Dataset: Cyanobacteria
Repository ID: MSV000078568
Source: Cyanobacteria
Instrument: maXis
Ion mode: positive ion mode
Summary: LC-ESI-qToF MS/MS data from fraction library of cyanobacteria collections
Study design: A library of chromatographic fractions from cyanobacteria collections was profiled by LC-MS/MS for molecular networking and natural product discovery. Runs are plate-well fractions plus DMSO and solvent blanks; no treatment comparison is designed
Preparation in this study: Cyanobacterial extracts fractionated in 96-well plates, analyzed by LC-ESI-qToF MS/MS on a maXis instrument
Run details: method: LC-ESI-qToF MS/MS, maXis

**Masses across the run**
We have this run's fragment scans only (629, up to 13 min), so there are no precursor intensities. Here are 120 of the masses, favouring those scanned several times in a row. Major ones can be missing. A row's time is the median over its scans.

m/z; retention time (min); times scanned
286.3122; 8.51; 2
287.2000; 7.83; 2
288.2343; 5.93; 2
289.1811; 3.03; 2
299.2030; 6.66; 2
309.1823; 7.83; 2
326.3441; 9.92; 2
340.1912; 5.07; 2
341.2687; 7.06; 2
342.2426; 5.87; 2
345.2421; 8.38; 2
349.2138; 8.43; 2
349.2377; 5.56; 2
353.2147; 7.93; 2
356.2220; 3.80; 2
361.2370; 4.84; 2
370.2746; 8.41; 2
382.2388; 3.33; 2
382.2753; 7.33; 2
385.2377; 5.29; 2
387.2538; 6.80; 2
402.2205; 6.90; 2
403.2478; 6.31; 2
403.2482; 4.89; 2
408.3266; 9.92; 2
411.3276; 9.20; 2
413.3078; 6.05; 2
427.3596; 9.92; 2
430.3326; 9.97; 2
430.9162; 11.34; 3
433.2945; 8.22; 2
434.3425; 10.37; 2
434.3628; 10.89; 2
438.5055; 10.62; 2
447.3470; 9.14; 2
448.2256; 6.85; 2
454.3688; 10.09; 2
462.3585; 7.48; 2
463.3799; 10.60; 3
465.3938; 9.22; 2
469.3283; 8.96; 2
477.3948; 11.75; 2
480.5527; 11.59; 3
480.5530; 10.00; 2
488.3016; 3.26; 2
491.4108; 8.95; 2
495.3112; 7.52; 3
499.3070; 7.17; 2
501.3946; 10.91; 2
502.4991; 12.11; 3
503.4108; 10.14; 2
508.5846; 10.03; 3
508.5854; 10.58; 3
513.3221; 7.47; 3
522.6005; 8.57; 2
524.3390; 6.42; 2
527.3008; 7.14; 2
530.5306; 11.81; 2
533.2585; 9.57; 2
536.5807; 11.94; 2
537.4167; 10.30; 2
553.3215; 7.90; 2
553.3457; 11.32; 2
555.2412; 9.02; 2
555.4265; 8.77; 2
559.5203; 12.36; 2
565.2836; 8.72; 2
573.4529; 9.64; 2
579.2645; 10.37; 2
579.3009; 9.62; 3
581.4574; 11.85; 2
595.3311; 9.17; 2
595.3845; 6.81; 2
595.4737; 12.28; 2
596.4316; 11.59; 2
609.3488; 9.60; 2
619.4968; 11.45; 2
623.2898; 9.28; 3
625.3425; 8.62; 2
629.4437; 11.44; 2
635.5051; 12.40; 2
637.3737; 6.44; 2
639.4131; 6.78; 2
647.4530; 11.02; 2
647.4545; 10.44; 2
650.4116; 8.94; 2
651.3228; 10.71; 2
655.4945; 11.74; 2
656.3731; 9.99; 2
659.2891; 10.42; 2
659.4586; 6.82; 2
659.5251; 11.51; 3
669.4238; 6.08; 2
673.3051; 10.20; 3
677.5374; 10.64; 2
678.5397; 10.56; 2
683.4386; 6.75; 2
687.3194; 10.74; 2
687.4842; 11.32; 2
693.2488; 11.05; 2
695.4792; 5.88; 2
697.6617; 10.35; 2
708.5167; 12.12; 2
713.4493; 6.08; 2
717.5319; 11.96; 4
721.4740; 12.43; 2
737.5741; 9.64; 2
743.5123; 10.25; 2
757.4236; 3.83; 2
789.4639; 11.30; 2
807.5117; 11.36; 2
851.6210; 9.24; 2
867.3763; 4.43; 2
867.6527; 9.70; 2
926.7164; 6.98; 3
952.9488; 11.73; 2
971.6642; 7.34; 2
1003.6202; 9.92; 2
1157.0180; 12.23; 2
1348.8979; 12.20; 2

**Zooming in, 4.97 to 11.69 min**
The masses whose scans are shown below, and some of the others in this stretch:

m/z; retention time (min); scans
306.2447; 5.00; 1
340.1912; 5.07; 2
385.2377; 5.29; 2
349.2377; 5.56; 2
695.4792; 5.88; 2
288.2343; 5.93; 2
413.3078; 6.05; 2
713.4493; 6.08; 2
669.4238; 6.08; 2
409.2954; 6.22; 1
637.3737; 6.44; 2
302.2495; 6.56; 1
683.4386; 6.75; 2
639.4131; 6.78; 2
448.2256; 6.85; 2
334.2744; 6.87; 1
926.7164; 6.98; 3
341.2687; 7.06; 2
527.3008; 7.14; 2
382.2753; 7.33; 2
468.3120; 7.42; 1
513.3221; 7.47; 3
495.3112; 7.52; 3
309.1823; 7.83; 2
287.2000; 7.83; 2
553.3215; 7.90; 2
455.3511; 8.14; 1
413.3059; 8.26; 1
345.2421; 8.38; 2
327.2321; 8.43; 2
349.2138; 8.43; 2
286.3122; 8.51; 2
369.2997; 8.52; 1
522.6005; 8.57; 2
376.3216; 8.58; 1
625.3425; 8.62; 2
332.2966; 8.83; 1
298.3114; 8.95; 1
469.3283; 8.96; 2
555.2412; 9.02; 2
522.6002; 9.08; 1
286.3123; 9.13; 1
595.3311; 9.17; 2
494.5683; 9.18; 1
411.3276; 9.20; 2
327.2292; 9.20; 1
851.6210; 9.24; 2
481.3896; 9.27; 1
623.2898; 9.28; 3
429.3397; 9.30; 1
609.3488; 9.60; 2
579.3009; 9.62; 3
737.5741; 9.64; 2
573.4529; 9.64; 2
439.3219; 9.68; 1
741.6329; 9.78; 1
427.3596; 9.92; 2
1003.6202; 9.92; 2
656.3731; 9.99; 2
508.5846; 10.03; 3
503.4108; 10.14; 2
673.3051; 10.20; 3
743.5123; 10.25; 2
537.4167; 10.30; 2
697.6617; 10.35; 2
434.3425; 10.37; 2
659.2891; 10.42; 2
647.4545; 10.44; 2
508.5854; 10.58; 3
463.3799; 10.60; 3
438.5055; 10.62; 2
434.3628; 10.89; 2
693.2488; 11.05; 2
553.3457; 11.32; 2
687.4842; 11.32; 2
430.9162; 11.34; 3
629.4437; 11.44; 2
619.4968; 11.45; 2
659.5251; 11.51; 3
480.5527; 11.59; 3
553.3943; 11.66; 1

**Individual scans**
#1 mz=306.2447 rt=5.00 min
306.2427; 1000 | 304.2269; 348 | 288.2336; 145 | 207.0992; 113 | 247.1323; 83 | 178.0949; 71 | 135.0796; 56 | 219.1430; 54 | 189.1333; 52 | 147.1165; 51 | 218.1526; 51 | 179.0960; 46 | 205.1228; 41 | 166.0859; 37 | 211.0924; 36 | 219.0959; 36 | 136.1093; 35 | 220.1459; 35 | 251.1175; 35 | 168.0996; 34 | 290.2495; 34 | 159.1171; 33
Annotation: Tentative composition C19H32NO2+.

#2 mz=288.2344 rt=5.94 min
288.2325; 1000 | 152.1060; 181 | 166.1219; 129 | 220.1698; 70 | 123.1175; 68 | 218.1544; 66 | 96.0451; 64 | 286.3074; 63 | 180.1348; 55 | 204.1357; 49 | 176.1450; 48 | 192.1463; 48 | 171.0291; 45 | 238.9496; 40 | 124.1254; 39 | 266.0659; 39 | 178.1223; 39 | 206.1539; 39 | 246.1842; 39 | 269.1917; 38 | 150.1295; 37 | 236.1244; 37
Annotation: Tentative composition C19H30NO+. A better scan would help confirm this. Estimated probability 0.66.
Annotated peaks: m/z 288.2325 precursor | m/z 246.1842 C16H24NO+ | m/z 220.1698 C14H22NO+ | m/z 218.1544 C14H20NO+ | m/z 206.1539 C13H20NO+ | m/z 178.1223 C11H16NO+ | m/z 176.1450 C12H18N+ | m/z 166.1219 C10H16NO+ | m/z 152.1060 C9H14NO+ | m/z 150.1295 C10H16N+ | m/z 123.1175 C9H15+ | m/z 96.0451 C5H6NO+

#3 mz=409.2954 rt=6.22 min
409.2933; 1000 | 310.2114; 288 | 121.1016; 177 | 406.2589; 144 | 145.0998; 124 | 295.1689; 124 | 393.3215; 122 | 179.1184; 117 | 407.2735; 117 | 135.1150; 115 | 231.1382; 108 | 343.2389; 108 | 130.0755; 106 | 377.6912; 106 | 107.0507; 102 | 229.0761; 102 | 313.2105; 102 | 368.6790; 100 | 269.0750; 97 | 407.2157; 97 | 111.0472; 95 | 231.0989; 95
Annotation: Tentative composition C24H41O5+.

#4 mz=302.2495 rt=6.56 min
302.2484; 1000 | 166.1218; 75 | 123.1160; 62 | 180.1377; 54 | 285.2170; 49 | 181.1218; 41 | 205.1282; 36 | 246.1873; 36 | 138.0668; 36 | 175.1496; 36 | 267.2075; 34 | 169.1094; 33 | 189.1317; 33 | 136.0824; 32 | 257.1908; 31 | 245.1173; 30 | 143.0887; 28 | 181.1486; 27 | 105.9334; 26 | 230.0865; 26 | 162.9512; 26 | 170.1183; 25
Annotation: Tentative composition C20H32NO+.

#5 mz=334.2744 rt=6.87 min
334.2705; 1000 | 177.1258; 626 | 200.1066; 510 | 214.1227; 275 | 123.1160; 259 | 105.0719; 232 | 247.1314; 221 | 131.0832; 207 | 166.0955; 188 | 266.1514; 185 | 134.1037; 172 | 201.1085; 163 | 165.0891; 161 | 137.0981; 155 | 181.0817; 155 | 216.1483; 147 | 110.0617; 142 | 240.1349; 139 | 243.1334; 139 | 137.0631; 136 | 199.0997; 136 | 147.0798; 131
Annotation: Tentative composition C21H36NO2+. Much of the strong signal is not assigned to this ion.

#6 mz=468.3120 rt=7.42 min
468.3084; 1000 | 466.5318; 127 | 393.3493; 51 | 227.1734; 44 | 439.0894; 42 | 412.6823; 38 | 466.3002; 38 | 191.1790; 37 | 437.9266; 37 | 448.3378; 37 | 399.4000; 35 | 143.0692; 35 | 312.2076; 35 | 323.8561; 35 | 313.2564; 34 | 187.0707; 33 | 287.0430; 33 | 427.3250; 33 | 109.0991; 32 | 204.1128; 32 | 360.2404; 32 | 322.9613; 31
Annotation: Tentative composition C27H43NNaO4+. This ion alone may not settle the call.

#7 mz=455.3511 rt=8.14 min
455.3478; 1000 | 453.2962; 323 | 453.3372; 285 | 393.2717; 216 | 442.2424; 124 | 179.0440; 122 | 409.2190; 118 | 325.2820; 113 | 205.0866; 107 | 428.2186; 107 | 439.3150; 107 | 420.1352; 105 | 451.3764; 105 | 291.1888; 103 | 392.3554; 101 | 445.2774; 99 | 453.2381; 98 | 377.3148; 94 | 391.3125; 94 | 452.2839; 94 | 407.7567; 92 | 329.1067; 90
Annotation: Tentative composition C30H47O3+. A better scan would help confirm this.

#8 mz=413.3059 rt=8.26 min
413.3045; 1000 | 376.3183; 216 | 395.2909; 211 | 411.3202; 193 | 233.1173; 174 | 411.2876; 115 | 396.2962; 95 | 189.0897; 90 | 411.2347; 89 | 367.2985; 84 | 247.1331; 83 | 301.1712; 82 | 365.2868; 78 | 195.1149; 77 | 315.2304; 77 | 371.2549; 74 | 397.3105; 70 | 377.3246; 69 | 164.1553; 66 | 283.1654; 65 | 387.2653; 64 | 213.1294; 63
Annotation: Tentative composition C27H41O3+. Estimated probability 0.57.
Annotated peaks: m/z 413.3045 precursor | m/z 395.2909 C27H39O2+ | m/z 371.2549 C24H35O3+ | m/z 367.2985 C26H39O+ | m/z 365.2868 C26H37O+ | m/z 315.2304 C21H31O2+ | m/z 247.1331 C15H19O3+ | m/z 233.1173 C14H17O3+ | m/z 213.1294 C15H17O+ | m/z 195.1149 C15H15+ | m/z 189.0897 C12H13O2+

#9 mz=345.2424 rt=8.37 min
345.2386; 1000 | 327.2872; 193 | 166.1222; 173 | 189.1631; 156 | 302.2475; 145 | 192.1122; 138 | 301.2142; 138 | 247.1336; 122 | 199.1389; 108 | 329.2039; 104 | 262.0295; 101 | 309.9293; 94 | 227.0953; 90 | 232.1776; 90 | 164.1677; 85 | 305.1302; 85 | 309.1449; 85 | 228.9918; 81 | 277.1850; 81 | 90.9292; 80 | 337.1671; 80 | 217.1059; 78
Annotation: Tentative composition C20H34NaO3+. This ion alone may not settle the call.

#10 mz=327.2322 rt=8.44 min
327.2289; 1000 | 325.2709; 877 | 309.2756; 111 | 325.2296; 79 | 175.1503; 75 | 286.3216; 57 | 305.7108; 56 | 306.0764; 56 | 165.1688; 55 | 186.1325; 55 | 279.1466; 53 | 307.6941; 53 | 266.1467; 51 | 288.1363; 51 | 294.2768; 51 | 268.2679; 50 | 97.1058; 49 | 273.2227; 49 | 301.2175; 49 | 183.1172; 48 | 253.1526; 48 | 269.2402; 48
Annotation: Tentative composition C20H32NaO2+. This ion alone may not settle the call.

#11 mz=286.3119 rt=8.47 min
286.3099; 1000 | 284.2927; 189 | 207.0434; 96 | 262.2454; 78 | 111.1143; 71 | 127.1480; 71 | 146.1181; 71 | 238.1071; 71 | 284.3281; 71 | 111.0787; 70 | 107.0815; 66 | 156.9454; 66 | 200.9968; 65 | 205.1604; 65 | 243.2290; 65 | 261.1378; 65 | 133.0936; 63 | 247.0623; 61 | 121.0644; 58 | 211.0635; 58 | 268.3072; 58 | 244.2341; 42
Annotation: Tentative composition C18H40NO+. A better scan would help confirm this.

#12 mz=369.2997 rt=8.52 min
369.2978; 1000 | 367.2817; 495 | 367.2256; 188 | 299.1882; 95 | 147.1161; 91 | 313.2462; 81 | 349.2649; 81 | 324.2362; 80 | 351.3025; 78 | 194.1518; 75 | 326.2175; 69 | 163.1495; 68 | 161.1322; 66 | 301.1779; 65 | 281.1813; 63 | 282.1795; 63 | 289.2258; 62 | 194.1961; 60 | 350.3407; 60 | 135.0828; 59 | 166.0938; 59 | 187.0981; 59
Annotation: Tentative composition C22H41O4+.

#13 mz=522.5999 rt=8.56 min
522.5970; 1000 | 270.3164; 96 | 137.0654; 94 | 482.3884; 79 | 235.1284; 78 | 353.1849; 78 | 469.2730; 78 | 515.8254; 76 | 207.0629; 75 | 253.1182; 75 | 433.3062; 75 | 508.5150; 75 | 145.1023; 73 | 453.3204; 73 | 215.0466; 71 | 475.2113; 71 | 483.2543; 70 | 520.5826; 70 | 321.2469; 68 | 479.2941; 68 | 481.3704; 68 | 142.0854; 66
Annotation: Tentative composition C36H76N+. A better scan would help confirm this.

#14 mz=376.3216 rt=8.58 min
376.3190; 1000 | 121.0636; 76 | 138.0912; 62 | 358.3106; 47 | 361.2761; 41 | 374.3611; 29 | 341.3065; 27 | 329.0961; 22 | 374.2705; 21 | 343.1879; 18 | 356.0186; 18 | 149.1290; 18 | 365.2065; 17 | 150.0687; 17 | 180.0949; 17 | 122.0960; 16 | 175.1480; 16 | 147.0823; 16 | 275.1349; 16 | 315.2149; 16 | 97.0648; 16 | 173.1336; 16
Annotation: Tentative composition C24H42NO2+.

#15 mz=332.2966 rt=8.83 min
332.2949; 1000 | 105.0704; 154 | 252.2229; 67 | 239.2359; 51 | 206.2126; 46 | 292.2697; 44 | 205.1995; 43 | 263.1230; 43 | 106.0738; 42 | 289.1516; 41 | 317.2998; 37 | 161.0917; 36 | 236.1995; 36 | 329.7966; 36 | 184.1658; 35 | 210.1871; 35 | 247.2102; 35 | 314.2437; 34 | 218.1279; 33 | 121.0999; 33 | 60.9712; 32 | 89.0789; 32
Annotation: Ion formula C22H38NO+; adduct and structure open. A better scan would help confirm this.

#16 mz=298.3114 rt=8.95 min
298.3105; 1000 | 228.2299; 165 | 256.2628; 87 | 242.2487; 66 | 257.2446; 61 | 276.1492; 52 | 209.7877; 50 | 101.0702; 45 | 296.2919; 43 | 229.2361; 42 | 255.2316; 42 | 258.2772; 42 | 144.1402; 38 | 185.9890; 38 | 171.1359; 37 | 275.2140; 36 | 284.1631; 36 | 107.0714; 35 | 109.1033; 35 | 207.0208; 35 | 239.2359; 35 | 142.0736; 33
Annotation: Tentative composition C19H40NO+.

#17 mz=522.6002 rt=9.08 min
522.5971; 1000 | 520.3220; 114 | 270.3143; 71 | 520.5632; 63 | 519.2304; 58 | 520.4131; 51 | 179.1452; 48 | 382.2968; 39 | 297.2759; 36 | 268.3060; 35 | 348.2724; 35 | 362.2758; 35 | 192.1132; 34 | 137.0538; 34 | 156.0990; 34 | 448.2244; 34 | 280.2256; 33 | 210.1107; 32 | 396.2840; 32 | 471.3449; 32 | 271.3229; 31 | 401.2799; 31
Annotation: Tentative composition C36H76N+. A better scan would help confirm this.

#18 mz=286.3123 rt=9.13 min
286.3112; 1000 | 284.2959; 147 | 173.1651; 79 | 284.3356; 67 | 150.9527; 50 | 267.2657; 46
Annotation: Ion formula C18H40NO+; adduct and structure open. A better scan would help confirm this.

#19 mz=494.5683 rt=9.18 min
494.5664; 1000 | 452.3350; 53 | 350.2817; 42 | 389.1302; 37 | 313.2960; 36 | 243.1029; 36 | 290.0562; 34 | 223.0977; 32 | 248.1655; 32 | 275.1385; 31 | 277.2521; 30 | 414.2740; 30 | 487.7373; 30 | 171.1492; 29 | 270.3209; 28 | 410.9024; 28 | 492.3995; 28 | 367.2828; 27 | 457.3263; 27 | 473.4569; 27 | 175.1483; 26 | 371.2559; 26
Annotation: Tentative composition C34H72N+. A better scan would help confirm this.

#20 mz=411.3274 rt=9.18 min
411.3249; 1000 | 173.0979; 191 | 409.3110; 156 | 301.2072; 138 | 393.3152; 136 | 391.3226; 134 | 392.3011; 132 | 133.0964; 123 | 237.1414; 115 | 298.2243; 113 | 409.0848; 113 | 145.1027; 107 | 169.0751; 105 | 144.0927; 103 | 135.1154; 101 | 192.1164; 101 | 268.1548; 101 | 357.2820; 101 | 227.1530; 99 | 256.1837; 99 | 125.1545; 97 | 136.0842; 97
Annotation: Tentative composition C28H43O2+. A better scan would help confirm this.

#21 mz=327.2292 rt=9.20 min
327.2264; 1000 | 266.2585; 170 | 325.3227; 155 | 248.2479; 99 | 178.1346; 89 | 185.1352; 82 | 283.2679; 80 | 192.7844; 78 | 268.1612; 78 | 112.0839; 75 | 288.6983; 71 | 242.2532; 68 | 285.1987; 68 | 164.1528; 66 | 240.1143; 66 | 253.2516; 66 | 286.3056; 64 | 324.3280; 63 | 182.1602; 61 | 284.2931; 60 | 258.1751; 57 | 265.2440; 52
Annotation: Ion formula C20H32NaO2+; adduct and structure open. This ion alone may not settle the call.

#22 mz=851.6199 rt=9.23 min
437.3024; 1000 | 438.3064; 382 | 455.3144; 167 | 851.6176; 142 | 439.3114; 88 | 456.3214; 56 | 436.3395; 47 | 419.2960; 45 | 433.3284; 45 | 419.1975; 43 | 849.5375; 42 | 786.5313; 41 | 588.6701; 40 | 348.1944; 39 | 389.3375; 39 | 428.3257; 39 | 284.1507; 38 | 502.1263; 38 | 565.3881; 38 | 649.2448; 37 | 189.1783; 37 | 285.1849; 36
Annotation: Tentative composition C54H84NaO6+. A better scan would help confirm this. Estimated probability 0.79.

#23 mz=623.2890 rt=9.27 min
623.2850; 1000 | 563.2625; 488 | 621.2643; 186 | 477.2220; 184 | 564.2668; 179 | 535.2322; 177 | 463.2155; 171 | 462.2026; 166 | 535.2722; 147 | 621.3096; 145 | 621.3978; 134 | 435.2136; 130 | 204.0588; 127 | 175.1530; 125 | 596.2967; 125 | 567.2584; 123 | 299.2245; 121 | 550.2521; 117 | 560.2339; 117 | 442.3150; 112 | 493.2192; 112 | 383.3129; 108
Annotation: C36H39N4O6+; most likely C36H38N4O6 as [M+H]+. No structure assigned. Estimated probability 0.86. Likely class: Tetrapyrroles and derivatives. A better scan would help confirm this.
Annotated peaks: m/z 623.2850 precursor | m/z 567.2584 C33H35N4O5+ | m/z 563.2625 C34H35N4O4+ | m/z 550.2521 C35H36NO5+ | m/z 535.2722 C33H35N4O3+ | m/z 535.2322 C32H31N4O4+ | m/z 493.2192 C30H29N4O3+

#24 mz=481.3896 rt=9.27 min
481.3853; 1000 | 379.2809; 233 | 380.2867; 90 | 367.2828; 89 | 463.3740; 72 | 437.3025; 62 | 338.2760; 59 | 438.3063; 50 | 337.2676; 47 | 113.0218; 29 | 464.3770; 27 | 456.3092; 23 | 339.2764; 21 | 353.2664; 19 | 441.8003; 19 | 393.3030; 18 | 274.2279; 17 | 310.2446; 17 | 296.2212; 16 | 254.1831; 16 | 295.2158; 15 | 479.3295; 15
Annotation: Tentative composition C29H53O5+. This ion alone may not settle the call. Estimated probability 0.57.
Annotated peaks: m/z 481.3853 precursor | m/z 463.3740 C29H51O4+ | m/z 393.3030 C24H41O4+ | m/z 379.2809 C23H39O4+ | m/z 367.2828 C22H39O4+ | m/z 353.2664 C21H37O4+ | m/z 113.0218 C5H5O3+

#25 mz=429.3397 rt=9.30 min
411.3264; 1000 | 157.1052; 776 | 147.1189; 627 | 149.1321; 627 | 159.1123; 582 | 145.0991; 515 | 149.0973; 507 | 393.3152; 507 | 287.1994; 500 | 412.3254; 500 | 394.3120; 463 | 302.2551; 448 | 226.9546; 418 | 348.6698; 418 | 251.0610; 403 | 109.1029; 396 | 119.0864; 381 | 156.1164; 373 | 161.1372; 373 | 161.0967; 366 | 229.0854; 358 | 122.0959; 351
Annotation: Tentative composition C28H45O3+.

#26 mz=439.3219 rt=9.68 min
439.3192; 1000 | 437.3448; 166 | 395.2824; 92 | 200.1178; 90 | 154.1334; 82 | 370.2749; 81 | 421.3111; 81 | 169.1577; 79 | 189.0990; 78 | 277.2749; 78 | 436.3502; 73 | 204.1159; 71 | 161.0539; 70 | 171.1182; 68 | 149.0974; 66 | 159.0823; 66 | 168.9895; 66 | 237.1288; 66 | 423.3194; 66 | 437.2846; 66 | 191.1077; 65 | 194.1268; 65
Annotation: Tentative composition C27H44NaO3+. This ion alone may not settle the call.

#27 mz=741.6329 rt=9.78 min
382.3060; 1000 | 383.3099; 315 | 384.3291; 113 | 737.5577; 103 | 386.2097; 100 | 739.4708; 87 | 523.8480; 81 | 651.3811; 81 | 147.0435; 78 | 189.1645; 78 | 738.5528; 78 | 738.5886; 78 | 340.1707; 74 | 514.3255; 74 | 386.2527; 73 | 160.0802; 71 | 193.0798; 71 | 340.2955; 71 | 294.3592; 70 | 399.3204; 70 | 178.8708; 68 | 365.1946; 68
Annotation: Tentative composition C48H82N2NaO2+. This ion alone may not settle the call. Estimated probability 0.58.
Annotated peaks: m/z 399.3204 C25H44NaO2+ | m/z 384.3291 C26H42NO+ | m/z 340.2955 C22H39NNa+ | m/z 189.1645 C14H21+ | m/z 147.0435 C9H7O2+

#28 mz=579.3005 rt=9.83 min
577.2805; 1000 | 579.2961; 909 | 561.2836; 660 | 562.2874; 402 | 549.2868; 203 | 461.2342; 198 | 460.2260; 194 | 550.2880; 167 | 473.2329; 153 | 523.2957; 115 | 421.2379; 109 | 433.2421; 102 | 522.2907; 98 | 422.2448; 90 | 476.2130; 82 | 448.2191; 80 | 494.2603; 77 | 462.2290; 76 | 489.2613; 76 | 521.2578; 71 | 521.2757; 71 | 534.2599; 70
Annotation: C35H39N4O4+; most likely C35H38N4O4 as [M+H]+. No structure assigned. Estimated probability 0.79.
Annotated peaks: m/z 579.2961 precursor | m/z 561.2836 C35H37N4O3+ | m/z 549.2868 C34H37N4O3+ | m/z 523.2957 C34H39N2O3+ | m/z 521.2757 C34H37N2O3+ | m/z 521.2578 C32H33N4O3+ | m/z 489.2613 C32H33N4O+ | m/z 476.2130 C34H26N3+ | m/z 473.2329 C31H29N4O+ | m/z 461.2342 C30H29N4O+ | m/z 448.2191 C26H30N3O4+ | m/z 433.2421 C29H29N4+

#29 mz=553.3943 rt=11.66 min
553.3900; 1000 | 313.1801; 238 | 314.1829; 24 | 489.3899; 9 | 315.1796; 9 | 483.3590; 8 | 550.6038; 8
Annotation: Tentative composition C30H58NaO5S+. Estimated probability 0.67.
Possible structures for C30H58O5S [M+Na]+ (probability): 0.35 Didodecyl 3,3'-sulphinylbispropionate, CCCCCCCCCCCCOC(=O)CC[S+]([O-])CCC(=O)OCCCCCCCCCCCC | 0.65 something else

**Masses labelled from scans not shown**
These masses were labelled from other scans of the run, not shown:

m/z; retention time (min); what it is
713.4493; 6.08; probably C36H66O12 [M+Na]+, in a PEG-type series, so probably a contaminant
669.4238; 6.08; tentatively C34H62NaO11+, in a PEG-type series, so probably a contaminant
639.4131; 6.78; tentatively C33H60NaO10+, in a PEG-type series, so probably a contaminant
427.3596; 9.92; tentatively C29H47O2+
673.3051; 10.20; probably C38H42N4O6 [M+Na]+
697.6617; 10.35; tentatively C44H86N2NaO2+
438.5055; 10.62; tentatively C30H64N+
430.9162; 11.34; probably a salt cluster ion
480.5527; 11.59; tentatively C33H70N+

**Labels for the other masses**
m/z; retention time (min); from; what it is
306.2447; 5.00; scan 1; tentatively C19H32NO2+
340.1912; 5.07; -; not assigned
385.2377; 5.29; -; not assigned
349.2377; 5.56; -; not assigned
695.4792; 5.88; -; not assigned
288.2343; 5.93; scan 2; tentatively C19H30NO+
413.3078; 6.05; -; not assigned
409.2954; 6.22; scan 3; tentatively C24H41O5+
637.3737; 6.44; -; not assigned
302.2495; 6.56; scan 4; tentatively C20H32NO+
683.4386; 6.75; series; likely a PEG-type polymer or detergent, in a series 44.026 Da apart in neutral mass
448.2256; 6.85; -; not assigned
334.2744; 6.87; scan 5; tentatively C21H36NO2+ (the spectrum may be mixed)
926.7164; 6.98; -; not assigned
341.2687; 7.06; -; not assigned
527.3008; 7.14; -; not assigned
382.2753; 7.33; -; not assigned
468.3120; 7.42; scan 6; tentatively C27H43NNaO4+
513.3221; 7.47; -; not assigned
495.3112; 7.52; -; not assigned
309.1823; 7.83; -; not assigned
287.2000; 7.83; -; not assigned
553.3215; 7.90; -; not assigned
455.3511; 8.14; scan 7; tentatively C30H47O3+
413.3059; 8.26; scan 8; tentatively C27H41O3+
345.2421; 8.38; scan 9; tentatively C20H34NaO3+
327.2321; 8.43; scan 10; tentatively C20H32NaO2+
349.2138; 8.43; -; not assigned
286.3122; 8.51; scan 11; tentatively C18H40NO+
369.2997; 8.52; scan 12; tentatively C22H41O4+
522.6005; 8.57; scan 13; tentatively C36H76N+
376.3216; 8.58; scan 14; tentatively C24H42NO2+
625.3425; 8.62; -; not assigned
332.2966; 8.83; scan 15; probably C22H38NO+
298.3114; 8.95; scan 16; tentatively C19H40NO+
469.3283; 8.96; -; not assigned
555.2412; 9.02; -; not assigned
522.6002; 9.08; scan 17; tentatively C36H76N+
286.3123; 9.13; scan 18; probably C18H40NO+
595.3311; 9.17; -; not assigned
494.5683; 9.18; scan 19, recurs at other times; tentatively C34H72N+ (perhaps background, or a peak's tail)
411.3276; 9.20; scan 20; tentatively C28H43O2+
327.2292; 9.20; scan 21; probably C20H32NaO2+
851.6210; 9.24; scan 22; tentatively C54H84NaO6+
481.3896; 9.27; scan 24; tentatively C29H53O5+
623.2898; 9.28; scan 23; probably C36H38N4O6 [M+H]+
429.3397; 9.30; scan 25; tentatively C28H45O3+
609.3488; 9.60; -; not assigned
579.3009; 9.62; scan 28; probably C35H38N4O4 [M+H]+
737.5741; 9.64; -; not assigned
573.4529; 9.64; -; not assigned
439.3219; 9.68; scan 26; tentatively C27H44NaO3+
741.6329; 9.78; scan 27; tentatively C48H82N2NaO2+
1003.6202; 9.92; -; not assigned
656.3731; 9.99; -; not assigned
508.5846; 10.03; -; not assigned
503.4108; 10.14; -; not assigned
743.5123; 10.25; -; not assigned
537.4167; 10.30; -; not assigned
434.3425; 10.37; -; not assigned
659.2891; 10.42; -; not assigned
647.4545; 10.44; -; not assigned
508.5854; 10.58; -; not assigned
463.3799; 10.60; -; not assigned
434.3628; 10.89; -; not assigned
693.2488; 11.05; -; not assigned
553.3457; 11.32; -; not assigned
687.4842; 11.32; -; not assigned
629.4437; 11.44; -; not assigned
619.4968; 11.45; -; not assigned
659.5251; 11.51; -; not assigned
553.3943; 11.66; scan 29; tentatively C30H58NaO5S+